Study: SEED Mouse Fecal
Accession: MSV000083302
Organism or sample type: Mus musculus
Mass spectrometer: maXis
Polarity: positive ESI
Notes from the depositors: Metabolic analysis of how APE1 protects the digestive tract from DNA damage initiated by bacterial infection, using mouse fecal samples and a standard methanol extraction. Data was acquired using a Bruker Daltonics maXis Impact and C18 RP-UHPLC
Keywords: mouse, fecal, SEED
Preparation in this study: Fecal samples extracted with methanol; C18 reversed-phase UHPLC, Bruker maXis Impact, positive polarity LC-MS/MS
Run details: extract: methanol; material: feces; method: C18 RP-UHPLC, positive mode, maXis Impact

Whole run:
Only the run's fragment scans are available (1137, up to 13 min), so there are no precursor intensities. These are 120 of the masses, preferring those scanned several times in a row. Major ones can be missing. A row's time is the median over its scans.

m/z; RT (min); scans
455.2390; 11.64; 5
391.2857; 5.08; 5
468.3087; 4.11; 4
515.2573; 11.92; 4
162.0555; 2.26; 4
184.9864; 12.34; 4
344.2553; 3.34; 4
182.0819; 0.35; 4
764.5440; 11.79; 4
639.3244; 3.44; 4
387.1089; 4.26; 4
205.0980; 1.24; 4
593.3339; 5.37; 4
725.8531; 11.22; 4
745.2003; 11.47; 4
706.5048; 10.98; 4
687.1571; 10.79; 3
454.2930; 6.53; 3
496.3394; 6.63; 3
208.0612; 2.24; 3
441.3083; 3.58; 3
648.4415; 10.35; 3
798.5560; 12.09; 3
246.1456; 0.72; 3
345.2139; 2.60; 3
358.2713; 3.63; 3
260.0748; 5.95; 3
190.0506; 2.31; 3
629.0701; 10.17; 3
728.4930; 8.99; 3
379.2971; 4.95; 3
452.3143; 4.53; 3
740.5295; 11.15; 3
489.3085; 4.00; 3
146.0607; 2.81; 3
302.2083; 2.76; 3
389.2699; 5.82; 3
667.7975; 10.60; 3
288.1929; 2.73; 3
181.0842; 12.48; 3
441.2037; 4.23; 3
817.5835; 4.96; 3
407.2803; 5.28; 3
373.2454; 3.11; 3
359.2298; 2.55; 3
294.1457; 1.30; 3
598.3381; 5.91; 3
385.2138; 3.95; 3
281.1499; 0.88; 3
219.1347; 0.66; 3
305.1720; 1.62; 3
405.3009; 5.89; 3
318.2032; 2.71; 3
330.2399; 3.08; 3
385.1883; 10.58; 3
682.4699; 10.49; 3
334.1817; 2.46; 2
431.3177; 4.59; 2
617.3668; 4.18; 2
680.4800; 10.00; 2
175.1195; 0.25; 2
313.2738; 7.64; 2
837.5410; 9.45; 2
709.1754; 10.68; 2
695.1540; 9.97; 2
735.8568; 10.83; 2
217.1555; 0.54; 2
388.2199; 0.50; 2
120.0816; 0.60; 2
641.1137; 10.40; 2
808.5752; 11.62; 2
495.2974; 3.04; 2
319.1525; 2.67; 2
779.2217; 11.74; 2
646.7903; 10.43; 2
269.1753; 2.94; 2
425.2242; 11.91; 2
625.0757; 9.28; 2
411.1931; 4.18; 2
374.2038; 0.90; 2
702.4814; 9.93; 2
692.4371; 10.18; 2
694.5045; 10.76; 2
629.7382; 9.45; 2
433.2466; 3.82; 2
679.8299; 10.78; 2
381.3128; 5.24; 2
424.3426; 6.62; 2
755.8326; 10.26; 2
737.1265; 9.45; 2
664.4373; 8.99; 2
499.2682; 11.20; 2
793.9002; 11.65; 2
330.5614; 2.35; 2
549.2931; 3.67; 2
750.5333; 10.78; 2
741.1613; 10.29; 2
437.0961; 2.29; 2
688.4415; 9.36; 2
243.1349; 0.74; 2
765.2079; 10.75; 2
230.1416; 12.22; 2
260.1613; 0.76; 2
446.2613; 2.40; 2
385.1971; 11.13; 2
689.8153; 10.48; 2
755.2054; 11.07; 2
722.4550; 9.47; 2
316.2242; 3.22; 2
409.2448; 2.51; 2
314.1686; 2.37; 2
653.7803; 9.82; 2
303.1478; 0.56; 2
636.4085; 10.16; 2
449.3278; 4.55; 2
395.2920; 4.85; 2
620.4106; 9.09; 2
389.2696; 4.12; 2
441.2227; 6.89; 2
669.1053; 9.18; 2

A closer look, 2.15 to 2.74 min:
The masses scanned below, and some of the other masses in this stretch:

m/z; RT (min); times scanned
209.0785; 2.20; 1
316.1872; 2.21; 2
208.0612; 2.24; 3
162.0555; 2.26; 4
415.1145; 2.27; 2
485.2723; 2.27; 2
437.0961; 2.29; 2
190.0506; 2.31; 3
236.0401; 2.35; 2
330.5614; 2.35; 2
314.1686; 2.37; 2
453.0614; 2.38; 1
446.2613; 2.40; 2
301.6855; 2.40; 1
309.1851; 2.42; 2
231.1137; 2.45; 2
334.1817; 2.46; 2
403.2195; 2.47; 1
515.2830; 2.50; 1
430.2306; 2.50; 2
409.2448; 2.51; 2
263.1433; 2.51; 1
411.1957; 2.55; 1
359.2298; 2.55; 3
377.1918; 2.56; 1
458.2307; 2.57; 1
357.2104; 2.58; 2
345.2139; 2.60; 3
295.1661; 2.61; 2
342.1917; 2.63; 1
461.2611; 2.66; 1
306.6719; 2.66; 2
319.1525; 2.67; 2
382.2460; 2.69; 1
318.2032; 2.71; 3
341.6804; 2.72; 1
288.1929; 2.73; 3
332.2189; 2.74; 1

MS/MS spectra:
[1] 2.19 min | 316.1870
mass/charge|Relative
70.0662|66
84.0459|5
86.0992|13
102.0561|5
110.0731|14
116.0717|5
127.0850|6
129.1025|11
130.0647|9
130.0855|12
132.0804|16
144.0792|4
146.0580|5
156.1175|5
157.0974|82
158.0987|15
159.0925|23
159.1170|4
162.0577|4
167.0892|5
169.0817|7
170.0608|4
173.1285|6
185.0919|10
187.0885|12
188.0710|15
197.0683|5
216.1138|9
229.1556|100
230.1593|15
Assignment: Likely formula C14H25N3O5 ([M+H]+, ion C14H26N3O5+). Estimated probability 0.94.
Possible structures for C14H25N3O5 [M+H]+ (probability):
  Ser-Pro-Ile, CCC(C)C(NC(=O)C1CCCN1C(=O)C(N)CO)C(=O)O 25%
  Ser-Pro-Leu, CC(C)CC(NC(=O)C1CCCN1C(=O)C(N)CO)C(=O)O 7%
  something else 68%
Fragment ions:
  m/z 70.0662 C4H8N+
  m/z 84.0459 C4H6NO+
  m/z 102.0561 C4H8NO2+
  m/z 116.0717 C5H10NO2+
  m/z 129.1025 C6H13N2O+
  m/z 130.0647 C9H8N+
  m/z 132.0804 C9H10N+
  m/z 157.0974 C7H13N2O2+
  m/z 159.0925 C10H11N2+
  m/z 159.1170 C12H15+
  m/z 169.0817 C4H13N2O5+
  m/z 170.0608 C11H8NO+
  m/z 173.1285 C8H17N2O2+
  m/z 185.0919 C8H13N2O3+
  m/z 187.0885 C11H11N2O+
  m/z 188.0710 C11H10NO2+
  m/z 216.1138 C12H14N3O+
  m/z 229.1556 C11H21N2O3+

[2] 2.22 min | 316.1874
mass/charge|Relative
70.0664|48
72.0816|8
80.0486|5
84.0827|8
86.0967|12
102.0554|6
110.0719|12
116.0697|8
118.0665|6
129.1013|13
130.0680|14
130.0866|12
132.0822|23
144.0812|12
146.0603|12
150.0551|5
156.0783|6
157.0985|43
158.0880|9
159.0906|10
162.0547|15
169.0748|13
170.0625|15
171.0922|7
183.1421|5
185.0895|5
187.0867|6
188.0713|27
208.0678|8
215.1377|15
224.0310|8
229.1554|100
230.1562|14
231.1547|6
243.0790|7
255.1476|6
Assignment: Likely formula C14H25N3O5 ([M+H]+, ion C14H26N3O5+). Estimated probability 0.78.
Possible structures for C14H25N3O5 [M+H]+ (probability):
  Ser-Pro-Ile, CCC(C)C(NC(=O)C1CCCN1C(=O)C(N)CO)C(=O)O 38%
  Ser-Pro-Leu, CC(C)CC(NC(=O)C1CCCN1C(=O)C(N)CO)C(=O)O 11%
  something else 51%
Fragment ions:
  m/z 70.0664 C4H8N+
  m/z 72.0816 C4H10N+
  m/z 86.0967 C5H12N+
  m/z 102.0554 C4H8NO2+
  m/z 110.0719 C5H8N3+
  m/z 118.0665 C8H8N+
  m/z 130.0866 C6H12NO2+
  m/z 132.0822 C9H10N+
  m/z 144.0812 C10H10N+
  m/z 146.0603 C9H8NO+
  m/z 150.0551 C8H8NO2+
  m/z 156.0783 C6H10N3O2+
  m/z 157.0985 C7H13N2O2+
  m/z 162.0547 C9H8NO2+
  m/z 169.0748 C8H11NO3+•
  m/z 171.0922 C11H11N2+
  m/z 187.0867 C11H11N2O+
  m/z 188.0713 C11H10NO2+
  m/z 229.1554 C11H21N2O3+

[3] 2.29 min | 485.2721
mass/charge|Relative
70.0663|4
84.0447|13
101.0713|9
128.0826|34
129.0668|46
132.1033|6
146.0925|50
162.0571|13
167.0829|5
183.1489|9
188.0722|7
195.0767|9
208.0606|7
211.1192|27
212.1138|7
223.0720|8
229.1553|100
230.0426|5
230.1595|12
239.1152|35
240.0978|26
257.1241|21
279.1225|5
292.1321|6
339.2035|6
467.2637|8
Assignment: By mass alone: 146.0925 C5H12N3O2+, 132.1033 C6H14NO2+, 101.0713 C4H9N2O+, 84.0447 C4H6NO+.

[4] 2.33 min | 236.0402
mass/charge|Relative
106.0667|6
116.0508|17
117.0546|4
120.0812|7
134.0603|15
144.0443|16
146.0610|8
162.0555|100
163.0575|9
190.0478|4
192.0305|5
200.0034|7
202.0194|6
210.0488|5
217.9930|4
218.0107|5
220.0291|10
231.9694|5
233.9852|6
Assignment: By mass alone: 116.0508 C8H6N+, 106.0667 C7H8N+.

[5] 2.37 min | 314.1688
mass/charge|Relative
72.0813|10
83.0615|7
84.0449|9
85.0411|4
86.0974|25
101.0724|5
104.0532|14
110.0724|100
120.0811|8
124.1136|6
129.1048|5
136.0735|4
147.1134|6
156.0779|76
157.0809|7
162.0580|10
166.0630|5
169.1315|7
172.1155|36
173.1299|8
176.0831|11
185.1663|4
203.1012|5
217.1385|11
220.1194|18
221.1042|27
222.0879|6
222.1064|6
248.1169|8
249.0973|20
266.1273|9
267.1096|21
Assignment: By mass alone: 124.1136 C8H14N+, 120.0811 C8H10N+, 101.0724 C4H9N2O+, 86.0974 C5H12N+, 84.0449 C4H6NO+, 83.0615 C4H7N2+, 72.0813 C4H10N+. Commonly read as 86.0974 (leucine or isoleucine immonium), though other structures fit.

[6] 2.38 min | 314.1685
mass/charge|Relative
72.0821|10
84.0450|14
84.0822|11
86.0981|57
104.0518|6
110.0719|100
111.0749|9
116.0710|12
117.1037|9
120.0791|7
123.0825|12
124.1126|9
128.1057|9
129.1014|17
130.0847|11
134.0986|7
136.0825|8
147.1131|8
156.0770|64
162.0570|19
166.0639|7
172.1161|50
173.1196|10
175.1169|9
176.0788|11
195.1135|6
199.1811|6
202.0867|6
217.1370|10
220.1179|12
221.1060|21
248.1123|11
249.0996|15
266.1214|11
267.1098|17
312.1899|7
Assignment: By mass alone: 147.1131 C6H15N2O2+, 124.1126 C8H14N+, 117.1037 C5H13N2O+, 116.0710 C5H10NO2+, 84.0822 C5H10N+, 84.0450 C4H6NO+, 72.0821 C4H10N+.

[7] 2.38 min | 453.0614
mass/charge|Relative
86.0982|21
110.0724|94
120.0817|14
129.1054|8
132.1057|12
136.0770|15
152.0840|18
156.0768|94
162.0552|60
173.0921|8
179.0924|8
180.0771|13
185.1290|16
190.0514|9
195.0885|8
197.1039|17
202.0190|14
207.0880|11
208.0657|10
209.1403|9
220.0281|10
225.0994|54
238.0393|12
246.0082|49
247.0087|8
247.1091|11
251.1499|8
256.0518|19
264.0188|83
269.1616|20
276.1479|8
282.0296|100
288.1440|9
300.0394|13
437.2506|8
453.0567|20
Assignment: By mass alone: 136.0770 C8H10NO+, 120.0817 C8H10N+. Commonly read as 136.0770 (tyrosine immonium), though other structures fit.

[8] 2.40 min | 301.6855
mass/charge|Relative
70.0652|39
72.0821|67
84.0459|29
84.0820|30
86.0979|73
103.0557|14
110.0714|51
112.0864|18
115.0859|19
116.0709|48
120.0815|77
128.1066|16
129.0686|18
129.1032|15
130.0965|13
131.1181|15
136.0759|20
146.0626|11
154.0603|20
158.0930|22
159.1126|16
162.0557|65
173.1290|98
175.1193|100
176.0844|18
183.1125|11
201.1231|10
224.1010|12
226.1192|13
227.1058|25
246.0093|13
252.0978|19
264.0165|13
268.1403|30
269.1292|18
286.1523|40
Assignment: By mass alone: 86.0979 C5H12N+, 84.0820 C5H10N+, 84.0459 C4H6NO+, 72.0821 C4H10N+, 70.0652 C4H8N+. Commonly read as 86.0979 (leucine or isoleucine immonium), 84.0820 (lysine or pipecolate immonium), 84.0459 (glutamate or glutamine fragment), though other structures fit.

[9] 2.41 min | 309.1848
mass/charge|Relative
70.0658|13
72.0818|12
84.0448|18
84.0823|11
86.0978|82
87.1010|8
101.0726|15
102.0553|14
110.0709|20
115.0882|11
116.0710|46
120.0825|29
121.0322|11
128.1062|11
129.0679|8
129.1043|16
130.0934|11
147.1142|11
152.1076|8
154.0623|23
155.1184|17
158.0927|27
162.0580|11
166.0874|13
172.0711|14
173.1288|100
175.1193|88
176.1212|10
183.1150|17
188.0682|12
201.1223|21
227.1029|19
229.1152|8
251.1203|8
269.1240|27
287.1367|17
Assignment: By mass alone: 120.0825 C8H10N+, 116.0710 C5H10NO2+, 115.0882 C5H11N2O+, 102.0553 C4H8NO2+, 101.0726 C4H9N2O+, 86.0978 C5H12N+, 84.0823 C5H10N+, 84.0448 C4H6NO+, 72.0818 C4H10N+, 70.0658 C4H8N+. Commonly read as 120.0825 (phenylalanine immonium), 86.0978 (leucine or isoleucine immonium), 84.0448 (glutamate or glutamine fragment), though other structures fit.

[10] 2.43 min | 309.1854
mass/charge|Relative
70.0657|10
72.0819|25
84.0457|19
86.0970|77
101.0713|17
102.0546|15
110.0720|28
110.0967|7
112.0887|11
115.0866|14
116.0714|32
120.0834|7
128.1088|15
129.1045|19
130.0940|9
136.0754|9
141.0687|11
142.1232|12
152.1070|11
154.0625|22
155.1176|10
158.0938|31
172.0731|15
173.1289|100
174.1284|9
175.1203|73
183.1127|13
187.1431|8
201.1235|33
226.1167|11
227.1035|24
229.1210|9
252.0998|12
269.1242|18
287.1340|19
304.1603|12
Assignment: By mass alone: 174.1284 C12H16N+, 128.1088 C7H14NO+, 116.0714 C5H10NO2+, 115.0866 C5H11N2O+, 110.0967 C7H12N+, 102.0546 C4H8NO2+, 101.0713 C4H9N2O+, 86.0970 C5H12N+, 84.0457 C4H6NO+, 72.0819 C4H10N+, 70.0657 C4H8N+. Commonly read as 86.0970 (leucine or isoleucine immonium), 84.0457 (glutamate or glutamine fragment), though other structures fit. Candidate ion formulas, none certain: C13H29N2O4S+, score 0.21.

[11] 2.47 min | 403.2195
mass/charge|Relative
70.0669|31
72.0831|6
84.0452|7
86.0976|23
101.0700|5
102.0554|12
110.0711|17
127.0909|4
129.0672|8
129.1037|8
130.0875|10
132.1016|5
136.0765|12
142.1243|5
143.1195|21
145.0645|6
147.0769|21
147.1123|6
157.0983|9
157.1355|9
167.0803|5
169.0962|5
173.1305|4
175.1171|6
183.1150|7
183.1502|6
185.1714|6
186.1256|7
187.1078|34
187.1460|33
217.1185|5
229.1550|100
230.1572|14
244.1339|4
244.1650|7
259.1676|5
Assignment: Tentative composition C17H31N4O7+. Estimated probability 0.60.
Possible structures for C17H30N4O7 [M+H]+ (probability):
  CCC(C)C(NC(=O)C1CCCN1C(=O)C(CO)NC(=O)C(N)CO)C(=O)O (in silico) 12%
  something else 88%
Fragment ions:
  m/z 84.0452 C4H6NO+
  m/z 86.0976 C5H12N+
  m/z 102.0554 C4H8NO2+
  m/z 110.0711 C5H8N3+
  m/z 129.0672 C5H9N2O2+
  m/z 129.1037 C6H13N2O+
  m/z 130.0875 C6H12NO2+
  m/z 136.0765 C8H10NO+
  m/z 142.1243 C8H16NO+
  m/z 143.1195 C7H15N2O+
  m/z 147.0769 C5H11N2O3+
  m/z 157.0983 C7H13N2O2+
  m/z 157.1355 C8H17N2O+
  m/z 173.1305 C8H17N2O2+
  m/z 183.1150 C9H15N2O2+
  m/z 183.1502 C10H19N2O+
  m/z 186.1256 C8H16N3O2+
  m/z 187.1078 C8H15N2O3+
  m/z 187.1460 C9H19N2O2+
  m/z 217.1185 C9H17N2O4+
  m/z 229.1550 C11H21N2O3+
  m/z 244.1339 C15H18NO2+
  m/z 244.1650 C11H22N3O3+
  m/z 259.1676 C12H23N2O4+

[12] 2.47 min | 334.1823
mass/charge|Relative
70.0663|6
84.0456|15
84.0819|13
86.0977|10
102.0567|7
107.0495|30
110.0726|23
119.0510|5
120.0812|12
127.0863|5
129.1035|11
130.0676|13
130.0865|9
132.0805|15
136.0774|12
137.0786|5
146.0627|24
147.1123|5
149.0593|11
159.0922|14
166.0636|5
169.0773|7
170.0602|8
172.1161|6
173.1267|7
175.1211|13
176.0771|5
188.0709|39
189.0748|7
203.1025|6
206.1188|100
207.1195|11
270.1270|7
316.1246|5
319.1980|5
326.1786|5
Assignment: Likely formula C14H27N3O4S ([M+H]+, ion C14H28N3O4S+). This scan alone may not settle the call. Estimated probability 0.72.
Possible structures for C14H27N3O4S [M+H]+ (probability):
  Ala-Ile-Met, CCC(C)C(NC(=O)C(C)N)C(=O)NC(CCSC)C(=O)O 23%
  Ala-Leu-Met, CSCCC(NC(=O)C(CC(C)C)NC(=O)C(C)N)C(=O)O 6%
  something else 71%
Fragment ions:
  m/z 70.0663 C4H8N+
  m/z 84.0456 C4H6NO+
  m/z 84.0819 C5H10N+
  m/z 86.0977 C5H12N+
  m/z 102.0567 C4H8NO2+
  m/z 107.0495 C7H7O+
  m/z 110.0726 C5H8N3+
  m/z 119.0510 C8H7O+
  m/z 120.0812 C8H10N+
  m/z 127.0863 C6H11N2O+
  m/z 129.1035 C6H13N2O+
  m/z 130.0865 C6H12NO2+
  m/z 132.0805 C9H10N+
  m/z 136.0774 C8H10NO+
  m/z 159.0922 C10H11N2+
  m/z 169.0773 C11H9N2+
  m/z 172.1161 C9H18NS+
  m/z 203.1025 C8H15N2O4+
  m/z 206.1188 C12H16NO2+
  m/z 270.1270 C12H20N3O2S+

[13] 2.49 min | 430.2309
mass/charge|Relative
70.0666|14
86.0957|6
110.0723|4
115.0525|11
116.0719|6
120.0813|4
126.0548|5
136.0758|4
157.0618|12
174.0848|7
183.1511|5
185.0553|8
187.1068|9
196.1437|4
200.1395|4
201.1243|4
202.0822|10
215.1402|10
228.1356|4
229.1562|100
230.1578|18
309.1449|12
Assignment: Likely formula C18H31N5O7 ([M+H]+, ion C18H32N5O7+). Estimated probability 0.78.
Fragment ions:
  m/z 70.0666 C4H8N+
  m/z 86.0957 C5H12N+
  m/z 110.0723 C5H8N3+
  m/z 116.0719 C5H10NO2+
  m/z 120.0813 C8H10N+
  m/z 126.0548 C6H8NO2+
  m/z 136.0758 C8H10NO+
  m/z 157.0618 C6H9N2O3+
  m/z 183.1511 C10H19N2O+
  m/z 200.1395 C9H18N3O2+
  m/z 201.1243 C9H17N2O3+
  m/z 202.0822 C7H12N3O4+
  m/z 215.1402 C10H19N2O3+
  m/z 228.1356 C10H18N3O3+
  m/z 229.1562 C11H21N2O3+
  m/z 309.1449 C15H21N2O5+

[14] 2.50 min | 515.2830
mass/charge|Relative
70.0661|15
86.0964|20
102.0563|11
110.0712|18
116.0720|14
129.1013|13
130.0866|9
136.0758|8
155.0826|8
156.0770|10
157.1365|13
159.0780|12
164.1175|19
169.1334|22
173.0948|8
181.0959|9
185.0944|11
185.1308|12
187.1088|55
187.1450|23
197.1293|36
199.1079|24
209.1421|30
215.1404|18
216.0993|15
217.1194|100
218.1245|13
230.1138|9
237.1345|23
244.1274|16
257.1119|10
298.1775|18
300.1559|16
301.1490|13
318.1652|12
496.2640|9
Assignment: Likely formula C22H38N6O8 ([M+H]+, ion C22H39N6O8+). This scan alone may not settle the call. Estimated probability 0.73.
Possible structures for C22H38N6O8 [M+H]+ (probability):
  CC(C)CC(NC(=O)C(C)N)C(=O)NC(C(=O)NC(CC(N)=O)C(=O)N1CCCC1C(=O)O)C(C)O (in silico) 12%
  something else 88%
Fragment ions:
  m/z 70.0661 C4H8N+
  m/z 86.0964 C5H12N+
  m/z 102.0563 C4H8NO2+
  m/z 110.0712 C5H8N3+
  m/z 116.0720 C5H10NO2+
  m/z 130.0866 C6H12NO2+
  m/z 136.0758 C8H10NO+
  m/z 155.0826 C7H11N2O2+
  m/z 156.0770 C6H10N3O2+
  m/z 159.0780 C6H11N2O3+
  m/z 185.0944 C8H13N2O3+
  m/z 185.1308 C9H17N2O2+
  m/z 187.1088 C8H15N2O3+
  m/z 187.1450 C9H19N2O2+
  m/z 197.1293 C10H17N2O2+
  m/z 199.1079 C9H15N2O3+
  m/z 215.1404 C10H19N2O3+
  m/z 216.0993 C8H14N3O4+
  m/z 230.1138 C9H16N3O4+
  m/z 244.1274 C5H18N5O6+
  m/z 298.1775 C14H24N3O4+
  m/z 300.1559 C13H22N3O5+
  m/z 301.1490 C7H21N6O7+

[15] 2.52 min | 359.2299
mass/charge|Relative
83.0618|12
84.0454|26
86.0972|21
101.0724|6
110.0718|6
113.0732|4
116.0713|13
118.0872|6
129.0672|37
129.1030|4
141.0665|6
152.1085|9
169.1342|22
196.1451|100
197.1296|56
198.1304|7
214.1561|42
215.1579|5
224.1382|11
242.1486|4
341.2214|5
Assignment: Tentatively Gln-Leu-Val, CC(C)CC(NC(=O)C(N)CCC(N)=O)C(=O)NC(C(=O)O)C(C)C or a related isomer (C16H30N4O5, [M+H]+). Estimated probability 0.51.
Possible structures for C16H30N4O5 [M+H]+ (probability):
  Gln-Leu-Val, CC(C)CC(NC(=O)C(N)CCC(N)=O)C(=O)NC(C(=O)O)C(C)C 15%
  Gln-Ile-Val, CCC(C)C(NC(=O)C(N)CCC(N)=O)C(=O)NC(C(=O)O)C(C)C 4%
  something else 81%
Fragment ions:
  m/z 83.0618 C4H7N2+
  m/z 84.0454 C4H6NO+
  m/z 86.0972 C5H12N+
  m/z 101.0724 C4H9N2O+
  m/z 110.0718 C5H8N3+
  m/z 116.0713 C5H10NO2+
  m/z 118.0872 C5H12NO2+
  m/z 129.0672 C5H9N2O2+
  m/z 129.1030 C6H13N2O+
  m/z 141.0665 C6H9N2O2+
  m/z 152.1085 C9H14NO+
  m/z 169.1342 C9H17N2O+
  m/z 196.1451 C10H18N3O+
  m/z 197.1296 C10H17N2O2+
  m/z 214.1561 C10H20N3O2+
  m/z 341.2214 C16H29N4O4+

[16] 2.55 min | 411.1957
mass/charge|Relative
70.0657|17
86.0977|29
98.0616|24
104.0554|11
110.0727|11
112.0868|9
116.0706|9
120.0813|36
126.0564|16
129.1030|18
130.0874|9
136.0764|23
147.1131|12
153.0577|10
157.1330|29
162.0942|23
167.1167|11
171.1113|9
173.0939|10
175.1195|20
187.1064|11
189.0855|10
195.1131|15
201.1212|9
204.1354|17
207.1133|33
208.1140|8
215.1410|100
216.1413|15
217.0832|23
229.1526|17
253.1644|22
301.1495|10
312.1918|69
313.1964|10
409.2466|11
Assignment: By mass alone: 147.1131 C6H15N2O2+, 126.0564 C6H8NO2+, 120.0813 C8H10N+, 116.0706 C5H10NO2+, 98.0616 C5H8NO+, 86.0977 C5H12N+, 70.0657 C4H8N+. Commonly read as 120.0813 (phenylalanine immonium), 86.0977 (leucine or isoleucine immonium), 70.0657 (proline immonium), though other structures fit.

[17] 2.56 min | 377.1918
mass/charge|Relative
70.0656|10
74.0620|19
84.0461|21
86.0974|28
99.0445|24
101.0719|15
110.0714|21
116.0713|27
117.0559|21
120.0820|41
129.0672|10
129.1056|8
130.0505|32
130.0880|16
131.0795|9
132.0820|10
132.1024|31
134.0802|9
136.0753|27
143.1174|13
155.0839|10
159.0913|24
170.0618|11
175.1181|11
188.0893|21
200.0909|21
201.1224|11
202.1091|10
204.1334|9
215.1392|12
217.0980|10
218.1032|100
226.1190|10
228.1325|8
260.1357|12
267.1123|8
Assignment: Likely formula C16H28N2O8 ([M+H]+, ion C16H29N2O8+). This scan alone may not settle the call. Estimated probability 0.89.
Fragment ions:
  m/z 70.0656 C4H8N+
  m/z 86.0974 C5H12N+
  m/z 99.0445 C5H7O2+
  m/z 101.0719 C4H9N2O+
  m/z 116.0713 C5H10NO2+
  m/z 117.0559 C5H9O3+
  m/z 120.0820 C8H10N+
  m/z 129.0672 C5H9N2O2+
  m/z 130.0505 C5H8NO3+
  m/z 130.0880 C6H12NO2+
  m/z 132.0820 C9H10N+
  m/z 132.1024 C6H14NO2+
  m/z 136.0753 C8H10NO+
  m/z 159.0913 C10H11N2+
  m/z 170.0618 C11H8NO+
  m/z 202.1091 C9H16NO4+
  m/z 215.1392 C10H19N2O3+
  m/z 218.1032 C9H16NO5+

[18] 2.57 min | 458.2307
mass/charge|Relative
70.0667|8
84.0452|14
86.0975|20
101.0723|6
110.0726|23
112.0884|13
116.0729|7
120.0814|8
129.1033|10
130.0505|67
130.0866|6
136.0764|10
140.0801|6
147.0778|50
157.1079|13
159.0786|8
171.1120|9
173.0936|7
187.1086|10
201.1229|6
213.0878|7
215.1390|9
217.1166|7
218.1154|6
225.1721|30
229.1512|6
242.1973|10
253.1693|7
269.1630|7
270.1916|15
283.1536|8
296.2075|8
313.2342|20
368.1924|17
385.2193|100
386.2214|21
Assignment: By mass alone: 130.0505 C5H8NO3+, 120.0814 C8H10N+, 101.0723 C4H9N2O+, 86.0975 C5H12N+, 84.0452 C4H6NO+, 70.0667 C4H8N+. Commonly read as 86.0975 (leucine or isoleucine immonium), though other structures fit.

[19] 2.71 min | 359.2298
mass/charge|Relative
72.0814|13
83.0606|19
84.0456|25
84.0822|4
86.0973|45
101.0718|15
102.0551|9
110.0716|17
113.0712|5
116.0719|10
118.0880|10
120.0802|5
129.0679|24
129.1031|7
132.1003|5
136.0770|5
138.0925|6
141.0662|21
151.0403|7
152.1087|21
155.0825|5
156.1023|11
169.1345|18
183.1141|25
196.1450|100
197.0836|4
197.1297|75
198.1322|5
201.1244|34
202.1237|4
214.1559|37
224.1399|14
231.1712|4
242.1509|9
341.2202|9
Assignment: Tentatively Gln-Leu-Val, CC(C)CC(NC(=O)C(N)CCC(N)=O)C(=O)NC(C(=O)O)C(C)C or a related isomer (C16H30N4O5, [M+H]+). Estimated probability 0.51.
Possible structures for C16H30N4O5 [M+H]+ (probability):
  Gln-Leu-Val, CC(C)CC(NC(=O)C(N)CCC(N)=O)C(=O)NC(C(=O)O)C(C)C 15%
  Gln-Ile-Val, CCC(C)C(NC(=O)C(N)CCC(N)=O)C(=O)NC(C(=O)O)C(C)C 4%
  something else 81%
Fragment ions:
  m/z 72.0814 C4H10N+
  m/z 83.0606 C4H7N2+
  m/z 84.0456 C4H6NO+
  m/z 84.0822 C5H10N+
  m/z 86.0973 C5H12N+
  m/z 101.0718 C4H9N2O+
  m/z 102.0551 C4H8NO2+
  m/z 110.0716 C5H8N3+
  m/z 113.0712 C5H9N2O+
  m/z 116.0719 C5H10NO2+
  m/z 118.0880 C5H12NO2+
  m/z 120.0802 C8H10N+
  m/z 129.1031 C6H13N2O+
  m/z 136.0770 C8H10NO+
  m/z 138.0925 C8H12NO+
  m/z 141.0662 C6H9N2O2+
  m/z 151.0403 C8H7O3+
  m/z 152.1087 C9H14NO+
  m/z 155.0825 C7H11N2O2+
  m/z 156.1023 C8H14NO2+
  m/z 169.1345 C9H17N2O+
  m/z 183.1141 C9H15N2O2+
  m/z 196.1450 C10H18N3O+
  m/z 197.0836 C11H9N4+
  m/z 197.1297 C10H17N2O2+
  m/z 201.1244 C9H17N2O3+
  m/z 202.1237 C13H16NO+
  m/z 214.1559 C10H20N3O2+
  m/z 224.1399 C11H18N3O2+
  m/z 231.1712 C11H23N2O3+
  m/z 242.1509 C11H20N3O3+
  m/z 341.2202 C16H29N4O4+

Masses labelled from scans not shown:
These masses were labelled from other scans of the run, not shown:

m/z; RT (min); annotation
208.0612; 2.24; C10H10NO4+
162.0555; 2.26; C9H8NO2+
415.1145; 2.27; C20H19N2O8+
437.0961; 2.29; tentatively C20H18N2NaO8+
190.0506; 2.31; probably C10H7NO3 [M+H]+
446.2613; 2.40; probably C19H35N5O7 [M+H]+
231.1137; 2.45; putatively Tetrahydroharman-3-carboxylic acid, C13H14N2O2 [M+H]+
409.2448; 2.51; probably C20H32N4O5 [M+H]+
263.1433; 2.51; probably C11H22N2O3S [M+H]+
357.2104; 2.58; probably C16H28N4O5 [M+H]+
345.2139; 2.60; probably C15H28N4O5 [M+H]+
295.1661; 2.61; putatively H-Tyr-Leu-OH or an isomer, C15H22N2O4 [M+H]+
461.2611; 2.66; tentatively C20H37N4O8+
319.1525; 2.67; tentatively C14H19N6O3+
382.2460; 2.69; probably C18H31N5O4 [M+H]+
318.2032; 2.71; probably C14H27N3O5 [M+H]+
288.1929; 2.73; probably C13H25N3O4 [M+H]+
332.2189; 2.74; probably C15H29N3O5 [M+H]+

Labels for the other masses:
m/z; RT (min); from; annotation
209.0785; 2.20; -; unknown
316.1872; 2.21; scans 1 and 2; probably C14H25N3O5 [M+H]+
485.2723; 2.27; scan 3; unknown
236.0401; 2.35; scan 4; unknown
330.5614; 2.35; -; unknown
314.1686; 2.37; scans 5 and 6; unknown
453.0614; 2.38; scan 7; unknown
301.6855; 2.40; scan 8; unknown
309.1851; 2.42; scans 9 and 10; unknown
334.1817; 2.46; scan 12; probably C14H27N3O4S [M+H]+
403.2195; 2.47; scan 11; tentatively C17H31N4O7+
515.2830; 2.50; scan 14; probably C22H38N6O8 [M+H]+
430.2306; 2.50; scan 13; probably C18H31N5O7 [M+H]+
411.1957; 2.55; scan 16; unknown
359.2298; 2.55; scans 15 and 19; tentatively Gln-Leu-Val or an isomer, C16H30N4O5 [M+H]+
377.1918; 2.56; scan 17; probably C16H28N2O8 [M+H]+
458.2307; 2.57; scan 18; unknown
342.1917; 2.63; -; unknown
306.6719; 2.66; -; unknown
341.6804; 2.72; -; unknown